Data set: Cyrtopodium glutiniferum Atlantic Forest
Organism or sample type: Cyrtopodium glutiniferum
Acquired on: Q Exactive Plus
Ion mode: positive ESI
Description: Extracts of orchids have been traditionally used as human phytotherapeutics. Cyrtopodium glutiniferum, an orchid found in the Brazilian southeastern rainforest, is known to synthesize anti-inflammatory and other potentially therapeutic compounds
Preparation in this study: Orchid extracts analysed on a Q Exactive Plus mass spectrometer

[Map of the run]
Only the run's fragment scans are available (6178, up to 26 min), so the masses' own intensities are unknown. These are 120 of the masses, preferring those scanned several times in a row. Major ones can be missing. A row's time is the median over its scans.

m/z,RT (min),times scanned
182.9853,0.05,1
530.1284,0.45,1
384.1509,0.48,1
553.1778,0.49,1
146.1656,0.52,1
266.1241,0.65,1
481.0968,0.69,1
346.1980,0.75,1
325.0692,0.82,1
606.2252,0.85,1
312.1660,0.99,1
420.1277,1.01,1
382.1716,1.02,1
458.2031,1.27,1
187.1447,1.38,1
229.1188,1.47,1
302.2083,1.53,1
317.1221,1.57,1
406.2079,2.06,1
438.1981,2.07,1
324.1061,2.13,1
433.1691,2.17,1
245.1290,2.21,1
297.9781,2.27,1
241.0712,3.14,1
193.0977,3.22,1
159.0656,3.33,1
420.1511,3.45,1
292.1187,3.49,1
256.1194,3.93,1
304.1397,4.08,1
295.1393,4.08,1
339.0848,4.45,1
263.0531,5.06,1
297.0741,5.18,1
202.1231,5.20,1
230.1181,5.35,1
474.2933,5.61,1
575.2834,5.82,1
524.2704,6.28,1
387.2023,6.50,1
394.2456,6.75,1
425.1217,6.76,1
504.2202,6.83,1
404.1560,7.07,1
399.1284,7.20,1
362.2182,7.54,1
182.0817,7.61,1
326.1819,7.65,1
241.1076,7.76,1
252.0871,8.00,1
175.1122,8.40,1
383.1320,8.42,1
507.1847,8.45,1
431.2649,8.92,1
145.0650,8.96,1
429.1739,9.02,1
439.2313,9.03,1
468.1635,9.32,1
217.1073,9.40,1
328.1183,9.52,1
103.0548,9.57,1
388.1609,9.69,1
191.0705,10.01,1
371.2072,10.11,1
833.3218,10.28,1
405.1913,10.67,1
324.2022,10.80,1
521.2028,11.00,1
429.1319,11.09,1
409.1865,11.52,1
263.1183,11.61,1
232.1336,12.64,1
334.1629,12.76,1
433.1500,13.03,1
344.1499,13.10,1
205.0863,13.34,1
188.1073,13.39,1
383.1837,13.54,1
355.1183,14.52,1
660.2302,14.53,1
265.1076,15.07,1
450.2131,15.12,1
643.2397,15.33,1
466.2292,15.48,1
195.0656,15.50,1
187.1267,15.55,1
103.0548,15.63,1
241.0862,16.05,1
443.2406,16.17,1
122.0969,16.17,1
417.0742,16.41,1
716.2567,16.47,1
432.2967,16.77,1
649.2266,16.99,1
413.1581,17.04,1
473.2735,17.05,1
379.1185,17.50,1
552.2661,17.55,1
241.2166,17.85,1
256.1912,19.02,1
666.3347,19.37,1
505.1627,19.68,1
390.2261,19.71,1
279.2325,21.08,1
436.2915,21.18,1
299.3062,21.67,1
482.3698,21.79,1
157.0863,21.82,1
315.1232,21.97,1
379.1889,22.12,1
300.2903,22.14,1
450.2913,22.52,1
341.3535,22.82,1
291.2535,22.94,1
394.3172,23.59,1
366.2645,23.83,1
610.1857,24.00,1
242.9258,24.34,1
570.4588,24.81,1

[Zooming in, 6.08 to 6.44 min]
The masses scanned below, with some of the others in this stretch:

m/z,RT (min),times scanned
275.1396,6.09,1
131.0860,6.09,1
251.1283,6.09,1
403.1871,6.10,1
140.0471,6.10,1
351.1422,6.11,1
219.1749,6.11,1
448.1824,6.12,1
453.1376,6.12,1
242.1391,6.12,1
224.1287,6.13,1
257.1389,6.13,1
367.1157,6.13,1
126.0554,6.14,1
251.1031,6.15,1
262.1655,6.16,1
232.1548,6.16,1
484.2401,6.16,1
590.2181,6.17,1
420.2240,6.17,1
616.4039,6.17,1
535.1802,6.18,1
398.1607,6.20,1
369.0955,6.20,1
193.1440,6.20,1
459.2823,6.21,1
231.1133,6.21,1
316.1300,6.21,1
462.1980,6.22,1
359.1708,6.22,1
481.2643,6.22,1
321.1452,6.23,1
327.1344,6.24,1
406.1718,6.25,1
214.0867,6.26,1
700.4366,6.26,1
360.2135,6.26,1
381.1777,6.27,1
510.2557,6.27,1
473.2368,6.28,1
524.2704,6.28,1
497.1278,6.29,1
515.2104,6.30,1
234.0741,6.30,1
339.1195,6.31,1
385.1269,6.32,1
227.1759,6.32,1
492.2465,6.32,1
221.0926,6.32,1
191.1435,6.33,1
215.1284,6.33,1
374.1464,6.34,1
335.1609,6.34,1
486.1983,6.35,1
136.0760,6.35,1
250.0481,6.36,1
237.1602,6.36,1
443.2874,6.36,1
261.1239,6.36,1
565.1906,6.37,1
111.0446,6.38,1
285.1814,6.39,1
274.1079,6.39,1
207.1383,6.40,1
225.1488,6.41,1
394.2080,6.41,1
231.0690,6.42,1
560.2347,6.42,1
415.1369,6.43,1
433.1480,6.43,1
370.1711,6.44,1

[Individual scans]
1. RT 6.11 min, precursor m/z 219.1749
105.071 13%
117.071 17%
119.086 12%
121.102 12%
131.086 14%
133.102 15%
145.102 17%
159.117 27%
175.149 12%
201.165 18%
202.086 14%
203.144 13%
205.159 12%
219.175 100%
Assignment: Ion formula C15H23O+; adduct and structure open. Confidence 1.00.
Peaks:
  m/z 105.071 C8H9+
  m/z 117.071 C9H9+
  m/z 119.086 C9H11+
  m/z 121.102 C9H13+ (loss of C6H10O)
  m/z 131.086 C10H11+ (loss of C5H12O)
  m/z 133.102 C10H13+ (loss of C5H10O)
  m/z 145.102 C11H13+ (loss of C4H10O)
  m/z 159.117 C12H15+ (loss of C3H8O)
  m/z 175.149 C13H19+ (loss of C2H4O)
  m/z 201.165 C15H21+ (loss of H2O)
  m/z 203.144 C14H19O+ (loss of CH4)
  m/z 205.159 C14H21O+ (loss of CH2)
  m/z 219.175 precursor

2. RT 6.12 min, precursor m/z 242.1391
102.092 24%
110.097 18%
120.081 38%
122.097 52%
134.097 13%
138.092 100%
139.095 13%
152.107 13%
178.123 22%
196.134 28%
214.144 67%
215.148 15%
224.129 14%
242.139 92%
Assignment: C12H20NO4+; most likely C12H19NO4 as [M+H]+. No structure assigned. Confidence 0.96.
Peaks:
  m/z 102.092 C5H12NO+
  m/z 110.097 C7H12N+
  m/z 120.081 C8H10N+
  m/z 122.097 C8H12N+
  m/z 134.097 C9H12N+
  m/z 138.092 C8H12NO+
  m/z 152.107 C9H14NO+ (loss of C3H6O3)
  m/z 178.123 C11H16NO+ (loss of CH2O2 + H2O)
  m/z 196.134 C11H18NO2+ (loss of CH2O2)
  m/z 214.144 C11H20NO3+ (loss of CO)
  m/z 224.129 C12H18NO3+ (loss of H2O)
  m/z 242.139 precursor

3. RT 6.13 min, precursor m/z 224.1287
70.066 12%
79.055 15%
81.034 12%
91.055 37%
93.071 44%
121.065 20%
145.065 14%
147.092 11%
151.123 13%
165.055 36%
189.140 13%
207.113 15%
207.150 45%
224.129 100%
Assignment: Tentative composition C12H18NO3+. Confidence 0.84.
Peaks:
  m/z 70.066 C4H8N+
  m/z 79.055 C6H7+
  m/z 81.034 C5H5O+
  m/z 91.055 C7H7+
  m/z 93.071 C7H9+
  m/z 121.065 C8H9O+
  m/z 145.065 C10H9O+
  m/z 165.055 C9H9O3+ (loss of C3H9N)
  m/z 224.129 precursor

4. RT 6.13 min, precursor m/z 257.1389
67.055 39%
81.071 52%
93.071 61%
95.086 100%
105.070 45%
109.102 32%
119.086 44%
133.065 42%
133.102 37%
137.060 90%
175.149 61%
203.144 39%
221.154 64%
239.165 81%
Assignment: Losses from the precursor: C6H10O5 to 95.086. Small ions: 133.102 C10H13+, 119.086 C9H11+, 109.102 C8H13+, 105.070 C8H9+, 95.086 C7H11+, 93.071 C7H9+, 81.071 C6H9+, 67.055 C5H7+. Formula: undetermined. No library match.

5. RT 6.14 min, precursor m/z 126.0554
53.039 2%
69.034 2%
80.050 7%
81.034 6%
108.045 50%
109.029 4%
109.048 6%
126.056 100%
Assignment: C6H8NO2+; most likely C6H7NO2 as [M+H]+. No structure assigned. Confidence 0.99.
Peaks:
  m/z 69.034 C4H5O+ (loss of C2H3NO)
  m/z 80.050 C5H6N+ (loss of CH2O2)
  m/z 81.034 C5H5O+ (loss of CH3NO)
  m/z 108.045 C6H6NO+ (loss of H2O)
  m/z 109.029 C6H5O2+ (loss of NH3)
  m/z 126.056 precursor
Candidates for C6H7NO2 [M+H]+, with the chance of each:
  4-iminocyclohexa-1,5-diene-1,3-diol, N=C1C=CC(O)=CC1O 12%
  4-Aminocatechol, Nc1ccc(O)c(O)c1 11%
  2-aminobenzene-1,3-diol, Nc1c(O)cccc1O 7%
  3-aminobenzene-1,2-diol, Nc1cccc(O)c1O 5%
  aminohydroquinone, Nc1cc(O)ccc1O 4%
  something else 61%

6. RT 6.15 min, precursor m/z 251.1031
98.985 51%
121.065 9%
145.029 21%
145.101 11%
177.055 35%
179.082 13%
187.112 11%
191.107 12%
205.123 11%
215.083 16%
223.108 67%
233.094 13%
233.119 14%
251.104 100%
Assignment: Ion formula C12H15N2O4+; adduct and structure open. Confidence 0.98.
Peaks:
  m/z 121.065 C8H9O+
  m/z 145.029 C9H5O2+
  m/z 145.101 C11H13+
  m/z 177.055 C10H9O3+ (loss of C2H6N2O)
  m/z 179.082 C9H11N2O2+ (loss of C3H4O2)
  m/z 215.083 C12H11N2O2+ (loss of 2 H2O)
  m/z 223.108 C11H15N2O3+ (loss of CO)
  m/z 233.094 C12H13N2O3+ (loss of H2O)
  m/z 251.104 precursor

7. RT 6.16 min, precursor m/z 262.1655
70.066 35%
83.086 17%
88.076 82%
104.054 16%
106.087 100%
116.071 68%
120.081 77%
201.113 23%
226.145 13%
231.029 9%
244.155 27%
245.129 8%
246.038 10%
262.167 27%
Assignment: C12H24NO5+; most likely C12H23NO5 as [M+H]+. No structure assigned. Confidence 0.96.
Peaks:
  m/z 70.066 C4H8N+
  m/z 83.086 C6H11+
  m/z 88.076 C4H10NO+
  m/z 106.087 C4H12NO2+
  m/z 116.071 C5H10NO2+
  m/z 120.081 C8H10N+
  m/z 201.113 C10H17O4+ (loss of C2H7NO)
  m/z 226.145 C12H20NO3+ (loss of 2 H2O)
  m/z 244.155 C12H22NO4+ (loss of H2O)
  m/z 262.167 precursor
Candidates for C12H23NO5 [M+H]+, with the chance of each:
  O=C(O)CCCCCCC(=O)N(CCO)CCO (in silico) 12%
  O=C(O)CCCCCCC(=O)OCCNCCO (in silico) 9%
  something else 79%

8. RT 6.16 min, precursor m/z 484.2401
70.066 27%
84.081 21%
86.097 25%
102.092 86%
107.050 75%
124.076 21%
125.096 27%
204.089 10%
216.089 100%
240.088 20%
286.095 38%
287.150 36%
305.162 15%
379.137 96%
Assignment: Tentative composition C20H38NO12+. This ion alone may not settle the call. Confidence 0.84.
Peaks:
  m/z 107.050 C7H7O+
  m/z 125.096 C8H13O+
  m/z 216.089 C9H14NO5+
  m/z 240.088 C11H14NO5+
  m/z 287.150 C14H23O6+
  m/z 305.162 C14H25O7+

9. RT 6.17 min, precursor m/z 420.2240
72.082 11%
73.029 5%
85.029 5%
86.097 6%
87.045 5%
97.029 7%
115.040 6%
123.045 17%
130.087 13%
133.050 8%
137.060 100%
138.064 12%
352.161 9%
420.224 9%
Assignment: C19H34NO9+; most likely C19H30O9 as [M+NH4]+. No structure assigned. Confidence 0.77.
Peaks:
  m/z 73.029 C3H5O2+
  m/z 85.029 C4H5O2+
  m/z 87.045 C4H7O2+
  m/z 97.029 C5H5O2+
  m/z 115.040 C5H7O3+
  m/z 123.045 C7H7O2+
  m/z 133.050 C5H9O4+
  m/z 137.060 C8H9O2+
  m/z 352.161 C14H26NO9+ (loss of C5H8)
  m/z 420.224 precursor

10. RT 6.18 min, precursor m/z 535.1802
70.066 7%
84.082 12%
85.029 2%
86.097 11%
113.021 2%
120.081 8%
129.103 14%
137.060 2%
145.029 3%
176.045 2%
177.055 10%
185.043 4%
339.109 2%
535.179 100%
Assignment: Small ions: 129.103 C6H13N2O+, 120.081 C8H10N+, 86.097 C5H12N+, 85.029 C4H5O2+, 84.082 C5H10N+, 70.066 C4H8N+. Possible markers: 120.081 (phenylalanine immonium), 86.097 (leucine or isoleucine immonium), 84.082 (lysine or pipecolate immonium). Formula: undetermined. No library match.

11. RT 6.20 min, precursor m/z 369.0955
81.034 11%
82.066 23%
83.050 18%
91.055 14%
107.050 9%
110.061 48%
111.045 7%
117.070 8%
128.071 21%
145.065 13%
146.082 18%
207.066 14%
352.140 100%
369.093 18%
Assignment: Reads as metal adduct ion. Confidence 0.55.

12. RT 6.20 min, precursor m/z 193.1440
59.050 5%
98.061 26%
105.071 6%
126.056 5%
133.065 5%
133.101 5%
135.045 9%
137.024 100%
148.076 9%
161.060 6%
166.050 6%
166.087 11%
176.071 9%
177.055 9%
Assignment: Tentative composition C9H21O4+. This spectrum alone may not be enough to confirm it. Some main peaks are unassigned, so the spectrum may be mixed.

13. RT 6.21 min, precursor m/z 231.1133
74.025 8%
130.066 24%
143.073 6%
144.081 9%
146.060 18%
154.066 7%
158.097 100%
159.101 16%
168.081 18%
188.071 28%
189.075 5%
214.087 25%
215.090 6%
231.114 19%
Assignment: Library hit: Tetrahydroharman-3-carboxylic acid; C13H14N2O2; [M+H]+; CC1NC(C(=O)O)Cc2c1[nH]c1ccccc21. No standard was run, so an isomer is possible.
Peaks:
  m/z 74.025 C2H4NO2+
  m/z 130.066 C9H8N+ indolylmethyl (quinolinium)
  m/z 144.081 C10H10N+ (loss of C3H5NO2)
  m/z 146.060 C9H8NO+ (loss of C4H7NO)
  m/z 154.066 C11H8N+ (loss of C2H7NO2)
  m/z 158.097 C11H12N+ (loss of C2H3NO2)
  m/z 168.081 C12H10N+ (loss of CH5NO2)
  m/z 188.071 C11H10NO2+ (loss of C2H5N)
  m/z 214.087 C13H12NO2+ (loss of NH3)
  m/z 231.114 precursor

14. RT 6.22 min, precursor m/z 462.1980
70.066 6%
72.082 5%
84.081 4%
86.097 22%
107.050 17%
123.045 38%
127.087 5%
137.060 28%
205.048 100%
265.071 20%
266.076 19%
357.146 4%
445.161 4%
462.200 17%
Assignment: Small ions: 123.045 C7H7O2+, 107.050 C7H7O+, 86.097 C5H12N+, 70.066 C4H8N+. Possible markers: 86.097 (leucine or isoleucine immonium). Formula: undetermined. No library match.

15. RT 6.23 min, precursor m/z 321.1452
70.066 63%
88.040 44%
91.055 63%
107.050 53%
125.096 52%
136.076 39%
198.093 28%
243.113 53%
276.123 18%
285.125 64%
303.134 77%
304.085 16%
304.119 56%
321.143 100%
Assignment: Losses from the precursor: NH3 to 304.119, 2 H2O to 285.125. Small ions: 136.076 C8H10NO+, 125.096 C8H13O+, 91.055 C7H7+, 88.040 C3H6NO2+. Possible markers: 136.076 (tyrosine immonium), 91.055 (benzyl or tropylium). Formula: undetermined. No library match.

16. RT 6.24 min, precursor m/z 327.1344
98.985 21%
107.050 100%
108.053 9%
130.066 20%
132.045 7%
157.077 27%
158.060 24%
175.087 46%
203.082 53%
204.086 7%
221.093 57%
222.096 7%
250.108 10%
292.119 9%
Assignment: C18H19N2O4+; most likely C18H18N2O4 as [M+H]+. No structure assigned. Confidence 0.97.
Peaks:
  m/z 107.050 C7H7O+
  m/z 130.066 C9H8N+
  m/z 132.045 C8H6NO+
  m/z 157.077 C10H9N2+
  m/z 158.060 C10H8NO+
  m/z 175.087 C10H11N2O+
  m/z 203.082 C11H11N2O2+
  m/z 221.093 C11H13N2O3+
  m/z 250.108 C13H16NO4+ (loss of C5H3N)

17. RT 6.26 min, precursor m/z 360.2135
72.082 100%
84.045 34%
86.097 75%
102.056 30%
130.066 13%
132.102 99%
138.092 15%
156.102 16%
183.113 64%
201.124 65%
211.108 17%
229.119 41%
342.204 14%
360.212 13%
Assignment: [M+H]+ of C16H29N3O6; a weak lead is Glu-Val-Leu, CC(C)CC(NC(=O)C(NC(=O)C(N)CCC(=O)O)C(C)C)C(=O)O or something close to it. Confidence 0.52.
Peaks:
  m/z 72.082 C4H10N+
  m/z 84.045 C4H6NO+
  m/z 86.097 C5H12N+
  m/z 102.056 C4H8NO2+
  m/z 130.066 C9H8N+
  m/z 132.102 C6H14NO2+
  m/z 138.092 C8H12NO+
  m/z 156.102 C8H14NO2+
  m/z 183.113 C9H15N2O2+
  m/z 201.124 C9H17N2O3+
  m/z 211.108 C10H15N2O3+
  m/z 229.119 C10H17N2O4+
  m/z 342.204 C16H28N3O5+ (loss of H2O)
  m/z 360.212 precursor
Candidates for C16H29N3O6 [M+H]+, with the chance of each:
  Glu-Val-Leu, CC(C)CC(NC(=O)C(NC(=O)C(N)CCC(=O)O)C(C)C)C(=O)O 19%
  Glu-Val-Ile, CCC(C)C(NC(=O)C(NC(=O)C(N)CCC(=O)O)C(C)C)C(=O)O 5%
  something else 76%

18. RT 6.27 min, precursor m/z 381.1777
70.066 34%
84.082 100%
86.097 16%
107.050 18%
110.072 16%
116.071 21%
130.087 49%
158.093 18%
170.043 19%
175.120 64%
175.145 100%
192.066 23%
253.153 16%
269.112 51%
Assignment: C17H25N4O6+; most likely C17H24N4O6 as [M+H]+. No structure assigned. A better scan would help confirm this. Confidence 0.90.
Peaks:
  m/z 70.066 C4H8N+
  m/z 84.082 C5H10N+
  m/z 86.097 C5H12N+
  m/z 107.050 C7H7O+
  m/z 110.072 C5H8N3+
  m/z 116.071 C5H10NO2+
  m/z 130.087 C6H12NO2+
  m/z 158.093 C6H12N3O2+
  m/z 175.120 C6H15N4O2+
  m/z 175.145 C8H19N2O2+
  m/z 192.066 C10H10NO3+
Candidates for C17H24N4O6 [M+H]+, with the chance of each:
  N=C(N)NCCCC(NC(=O)CC(O)(Cc1ccccc1)C(=O)O)C(=O)O (in silico) 13%
  something else 87%

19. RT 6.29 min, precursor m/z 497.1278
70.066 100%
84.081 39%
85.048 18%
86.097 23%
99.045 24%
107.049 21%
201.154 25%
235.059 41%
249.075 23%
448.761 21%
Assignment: Small ions: 107.049 C7H7O+, 99.045 C5H7O2+, 86.097 C5H12N+, 84.081 C5H10N+, 70.066 C4H8N+. Possible markers: 86.097 (leucine or isoleucine immonium), 84.081 (lysine or pipecolate immonium), 70.066 (proline immonium). Formula: undetermined. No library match.

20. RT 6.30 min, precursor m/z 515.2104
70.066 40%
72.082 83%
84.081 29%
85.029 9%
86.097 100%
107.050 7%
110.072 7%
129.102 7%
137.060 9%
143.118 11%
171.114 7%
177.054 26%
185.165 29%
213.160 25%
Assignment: Small ions: 171.114 C8H15N2O2+, 110.072 C5H8N3+, 107.050 C7H7O+, 86.097 C5H12N+, 85.029 C4H5O2+, 84.081 C5H10N+, 72.082 C4H10N+, 70.066 C4H8N+. Possible markers: 86.097 (leucine or isoleucine immonium), 84.081 (lysine or pipecolate immonium), 70.066 (proline immonium). Tentative formulas, best first: C20H31N6O10+, score 0.09. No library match.

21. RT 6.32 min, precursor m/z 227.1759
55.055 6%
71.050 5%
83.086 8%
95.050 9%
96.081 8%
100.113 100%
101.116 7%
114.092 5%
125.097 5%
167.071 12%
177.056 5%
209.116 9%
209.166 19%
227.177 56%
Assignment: Ion formula C12H23N2O2+; adduct and structure open. Confidence 0.96.
Peaks:
  m/z 55.055 C4H7+
  m/z 71.050 C4H7O+
  m/z 83.086 C6H11+
  m/z 95.050 C6H7O+
  m/z 96.081 C6H10N+
  m/z 100.113 C6H14N+
  m/z 114.092 C6H12NO+
  m/z 125.097 C8H13O+
  m/z 209.166 C12H21N2O+ (loss of H2O)
  m/z 227.177 precursor

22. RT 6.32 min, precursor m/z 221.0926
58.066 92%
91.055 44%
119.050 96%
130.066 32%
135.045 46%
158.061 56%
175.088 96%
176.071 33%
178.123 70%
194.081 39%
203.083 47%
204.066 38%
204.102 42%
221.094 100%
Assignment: C11H13N2O3+; most likely C11H12N2O3 as [M+H]+. No structure assigned. Confidence 0.82.
Peaks:
  m/z 58.066 C3H8N+
  m/z 91.055 C7H7+
  m/z 119.050 C8H7O+
  m/z 130.066 C9H8N+ (loss of C2H5NO3)
  m/z 135.045 C8H7O2+ (loss of C3H6N2O)
  m/z 158.061 C10H8NO+ (loss of CH5NO2)
  m/z 175.088 C10H11N2O+ (loss of CH2O2)
  m/z 176.071 C10H10NO2+ (loss of CH3NO)
  m/z 203.083 C11H11N2O2+ (loss of H2O)
  m/z 204.066 C11H10NO3+ (loss of NH3)
  m/z 221.094 precursor

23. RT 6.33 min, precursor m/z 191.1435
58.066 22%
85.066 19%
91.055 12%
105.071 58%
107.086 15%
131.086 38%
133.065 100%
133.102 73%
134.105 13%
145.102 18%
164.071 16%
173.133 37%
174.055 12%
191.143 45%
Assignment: Ion formula C13H19O+; adduct and structure open. Confidence 1.00.
Peaks:
  m/z 85.066 C5H9O+
  m/z 91.055 C7H7+
  m/z 105.071 C8H9+ (loss of C5H10O)
  m/z 107.086 C8H11+ (loss of C5H8O)
  m/z 131.086 C10H11+ (loss of C3H8O)
  m/z 133.065 C9H9O+ (loss of C4H10)
  m/z 133.102 C10H13+ (loss of C3H6O)
  m/z 145.102 C11H13+ (loss of C2H6O)
  m/z 173.133 C13H17+ (loss of H2O)
  m/z 191.143 precursor

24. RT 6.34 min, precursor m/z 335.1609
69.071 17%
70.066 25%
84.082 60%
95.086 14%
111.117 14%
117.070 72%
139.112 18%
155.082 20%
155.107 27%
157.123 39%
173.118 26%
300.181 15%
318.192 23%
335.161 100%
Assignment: Tentative composition C17H23N2O5+. Confidence 0.60.
Peaks:
  m/z 69.071 C5H9+
  m/z 70.066 C4H8N+
  m/z 84.082 C5H10N+
  m/z 95.086 C7H11+
  m/z 111.117 C8H15+
  m/z 117.070 C9H9+
  m/z 139.112 C9H15O+
  m/z 155.082 C7H11N2O2+
  m/z 155.107 C9H15O2+
  m/z 157.123 C9H17O2+
  m/z 173.118 C9H17O3+
  m/z 335.161 precursor
Candidates for C17H19NO5 [M+NH4]+, with the chance of each:
  Clivonine, CN1CCC2CC(O)C3OC(=O)c4cc5c(cc4C3C21)OCO5 14%
  something else 86%

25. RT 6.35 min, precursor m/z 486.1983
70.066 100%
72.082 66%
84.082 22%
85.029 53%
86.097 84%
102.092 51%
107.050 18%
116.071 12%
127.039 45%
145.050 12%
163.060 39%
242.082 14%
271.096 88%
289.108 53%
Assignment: Tentative composition C22H32NO11+. Confidence 0.81.
Peaks:
  m/z 85.029 C4H5O2+
  m/z 107.050 C7H7O+
  m/z 127.039 C6H7O3+
  m/z 145.050 C6H9O4+
  m/z 163.060 C6H11O5+
  m/z 242.082 C14H12NO3+
  m/z 289.108 C16H17O5+

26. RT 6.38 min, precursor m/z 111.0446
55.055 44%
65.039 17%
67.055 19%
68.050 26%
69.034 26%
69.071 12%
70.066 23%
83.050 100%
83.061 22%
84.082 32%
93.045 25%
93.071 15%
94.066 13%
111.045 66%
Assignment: Losses from the precursor: CO to 83.050, C2H2O to 69.034, CO2 to 67.055, CH2O2 to 65.039. Small ions: 83.050 C5H7O+, 69.034 C4H5O+, 65.039 C5H5+. Formula: undetermined. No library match.

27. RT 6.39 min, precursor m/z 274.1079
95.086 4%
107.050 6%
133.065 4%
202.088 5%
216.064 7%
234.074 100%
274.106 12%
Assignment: Tentative composition C15H16NO4+. This ion alone may not settle the call.

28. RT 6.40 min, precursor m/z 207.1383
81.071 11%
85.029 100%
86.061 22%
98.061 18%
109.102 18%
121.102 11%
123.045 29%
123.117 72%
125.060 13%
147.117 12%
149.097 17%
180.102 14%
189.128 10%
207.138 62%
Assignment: Ion formula C13H19O2+; adduct and structure open. Confidence 1.00.
Peaks:
  m/z 81.071 C6H9+
  m/z 85.029 C4H5O2+
  m/z 109.102 C8H13+ (loss of C5H6O2)
  m/z 121.102 C9H13+ (loss of C4H6O2)
  m/z 123.045 C7H7O2+ (loss of C6H12)
  m/z 123.117 C9H15+ (loss of C4H4O2)
  m/z 125.060 C7H9O2+ (loss of C6H10)
  m/z 147.117 C11H15+ (loss of C2H4O2)
  m/z 149.097 C10H13O+ (loss of C3H6O)
  m/z 189.128 C13H17O+ (loss of H2O)
  m/z 207.138 precursor

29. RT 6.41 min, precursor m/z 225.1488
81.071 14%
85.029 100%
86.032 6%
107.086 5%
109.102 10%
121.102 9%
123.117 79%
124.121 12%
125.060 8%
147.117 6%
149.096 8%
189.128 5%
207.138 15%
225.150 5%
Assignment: Ion formula C13H21O3+; adduct and structure open. Confidence 1.00.
Peaks:
  m/z 81.071 C6H9+
  m/z 85.029 C4H5O2+
  m/z 107.086 C8H11+
  m/z 109.102 C8H13+
  m/z 121.102 C9H13+
  m/z 123.117 C9H15+
  m/z 125.060 C7H9O2+
  m/z 147.117 C11H15+ (loss of C2H6O3)
  m/z 149.096 C10H13O+ (loss of C3H8O2)
  m/z 189.128 C13H17O+ (loss of 2 H2O)
  m/z 207.138 C13H19O2+ (loss of H2O)
  m/z 225.150 precursor

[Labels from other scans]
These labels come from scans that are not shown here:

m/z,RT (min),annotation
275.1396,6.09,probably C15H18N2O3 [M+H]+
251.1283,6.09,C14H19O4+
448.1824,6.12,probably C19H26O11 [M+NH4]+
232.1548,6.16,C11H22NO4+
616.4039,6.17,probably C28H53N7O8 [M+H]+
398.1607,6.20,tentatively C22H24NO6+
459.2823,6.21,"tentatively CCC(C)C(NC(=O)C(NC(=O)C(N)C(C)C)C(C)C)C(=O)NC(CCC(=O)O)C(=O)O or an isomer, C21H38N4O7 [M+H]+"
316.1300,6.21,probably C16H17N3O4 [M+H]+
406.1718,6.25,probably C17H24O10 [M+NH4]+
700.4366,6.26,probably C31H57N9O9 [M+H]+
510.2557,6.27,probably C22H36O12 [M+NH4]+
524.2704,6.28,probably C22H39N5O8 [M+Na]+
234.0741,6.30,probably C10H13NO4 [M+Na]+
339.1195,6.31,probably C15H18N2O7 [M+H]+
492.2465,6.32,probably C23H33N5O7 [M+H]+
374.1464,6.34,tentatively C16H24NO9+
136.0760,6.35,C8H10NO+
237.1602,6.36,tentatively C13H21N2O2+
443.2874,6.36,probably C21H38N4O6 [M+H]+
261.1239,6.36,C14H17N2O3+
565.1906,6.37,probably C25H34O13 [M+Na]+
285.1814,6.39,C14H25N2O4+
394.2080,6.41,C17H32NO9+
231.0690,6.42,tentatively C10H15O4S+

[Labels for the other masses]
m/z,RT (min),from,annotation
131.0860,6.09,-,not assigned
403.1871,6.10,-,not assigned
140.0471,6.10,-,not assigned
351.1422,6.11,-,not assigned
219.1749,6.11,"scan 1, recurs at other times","C15H23O+ (perhaps background, or a peak's tail)"
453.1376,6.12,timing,probably [M+Na]+ of the molecule that gives 448.1824 (C19H26O11)
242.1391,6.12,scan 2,probably C12H19NO4 [M+H]+
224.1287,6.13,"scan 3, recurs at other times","tentatively C12H18NO3+ (perhaps background, or a peak's tail)"
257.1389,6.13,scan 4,not assigned
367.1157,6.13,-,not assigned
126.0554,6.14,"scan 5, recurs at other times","probably C6H7NO2 [M+H]+ (perhaps background, or a peak's tail)"
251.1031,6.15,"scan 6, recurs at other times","C12H15N2O4+ (perhaps background, or a peak's tail)"
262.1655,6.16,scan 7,probably C12H23NO5 [M+H]+
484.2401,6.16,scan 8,tentatively C20H38NO12+
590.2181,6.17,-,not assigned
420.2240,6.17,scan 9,probably C19H30O9 [M+NH4]+
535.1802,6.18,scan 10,not assigned
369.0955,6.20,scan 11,probably a metal adduct ion
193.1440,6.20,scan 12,tentatively C9H21O4+ (the spectrum may be mixed)
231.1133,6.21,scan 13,"putatively Tetrahydroharman-3-carboxylic acid, C13H14N2O2 [M+H]+"
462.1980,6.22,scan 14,not assigned
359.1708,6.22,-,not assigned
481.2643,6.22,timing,probably [M+Na]+ of the molecule that gives 459.2823 (C21H38N4O7)
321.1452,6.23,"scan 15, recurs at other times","not assigned (perhaps background, or a peak's tail)"
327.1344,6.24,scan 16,probably C18H18N2O4 [M+H]+
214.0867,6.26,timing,probably [M+H-NH3]+ of the molecule that gives 231.1133 (putatively Tetrahydroharman-3-carboxylic acid)
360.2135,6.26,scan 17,"tentatively Glu-Val-Leu or an isomer, C16H29N3O6 [M+H]+"
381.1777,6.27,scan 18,probably C17H24N4O6 [M+H]+
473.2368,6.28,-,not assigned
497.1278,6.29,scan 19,not assigned
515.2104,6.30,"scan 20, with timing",probably [M+Na]+ of the molecule that gives 510.2557 (C22H36O12)
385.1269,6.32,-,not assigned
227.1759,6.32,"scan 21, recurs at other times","C12H23N2O2+ (perhaps background, or a peak's tail)"
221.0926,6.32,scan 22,probably C11H12N2O3 [M+H]+
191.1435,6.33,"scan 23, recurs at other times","C13H19O+ (perhaps background, or a peak's tail)"
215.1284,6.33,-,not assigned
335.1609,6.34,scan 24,tentatively C17H23N2O5+
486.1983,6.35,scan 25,tentatively C22H32NO11+
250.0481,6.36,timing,probably [M+K]+ of the molecule that gives 234.0741 (C10H13NO4)
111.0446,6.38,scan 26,not assigned
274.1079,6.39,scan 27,tentatively C15H16NO4+
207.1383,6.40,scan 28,C13H19O2+
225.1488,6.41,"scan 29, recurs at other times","C13H21O3+ (perhaps background, or a peak's tail)"
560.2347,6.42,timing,probably [M+NH4]+ of the molecule that gives 565.1906 (C25H34O13)
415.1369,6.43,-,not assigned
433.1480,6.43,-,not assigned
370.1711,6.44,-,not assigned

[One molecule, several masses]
- At 6.12 min, 2 masses probably come from one molecule, C19H26O11: 448.1824 [M+NH4]+ and 453.1376 [M+Na]+.
- At 6.21 min, 2 masses probably come from one molecule, tentatively CCC(C)C(NC(=O)C(NC(=O)C(N)C(C)C)C(C)C)C(=O)NC(CCC(=O)O)C(=O)O or an isomer (C21H38N4O7): 459.2823 [M+H]+ and 481.2643 [M+Na]+.
- At 6.21 min, 2 masses probably come from one molecule, putatively Tetrahydroharman-3-carboxylic acid (C13H14N2O2): 231.1133 [M+H]+ and 214.0867 [M+H-NH3]+.
- At 6.27 min, 2 masses probably come from one molecule, C22H36O12: 510.2557 [M+NH4]+ and 515.2104 [M+Na]+.
- At 6.30 min, 2 masses probably come from one molecule, C10H13NO4: 234.0741 [M+Na]+ and 250.0481 [M+K]+.
- At 6.37 min, 2 masses probably come from one molecule, C25H34O13: 565.1906 [M+Na]+ and 560.2347 [M+NH4]+.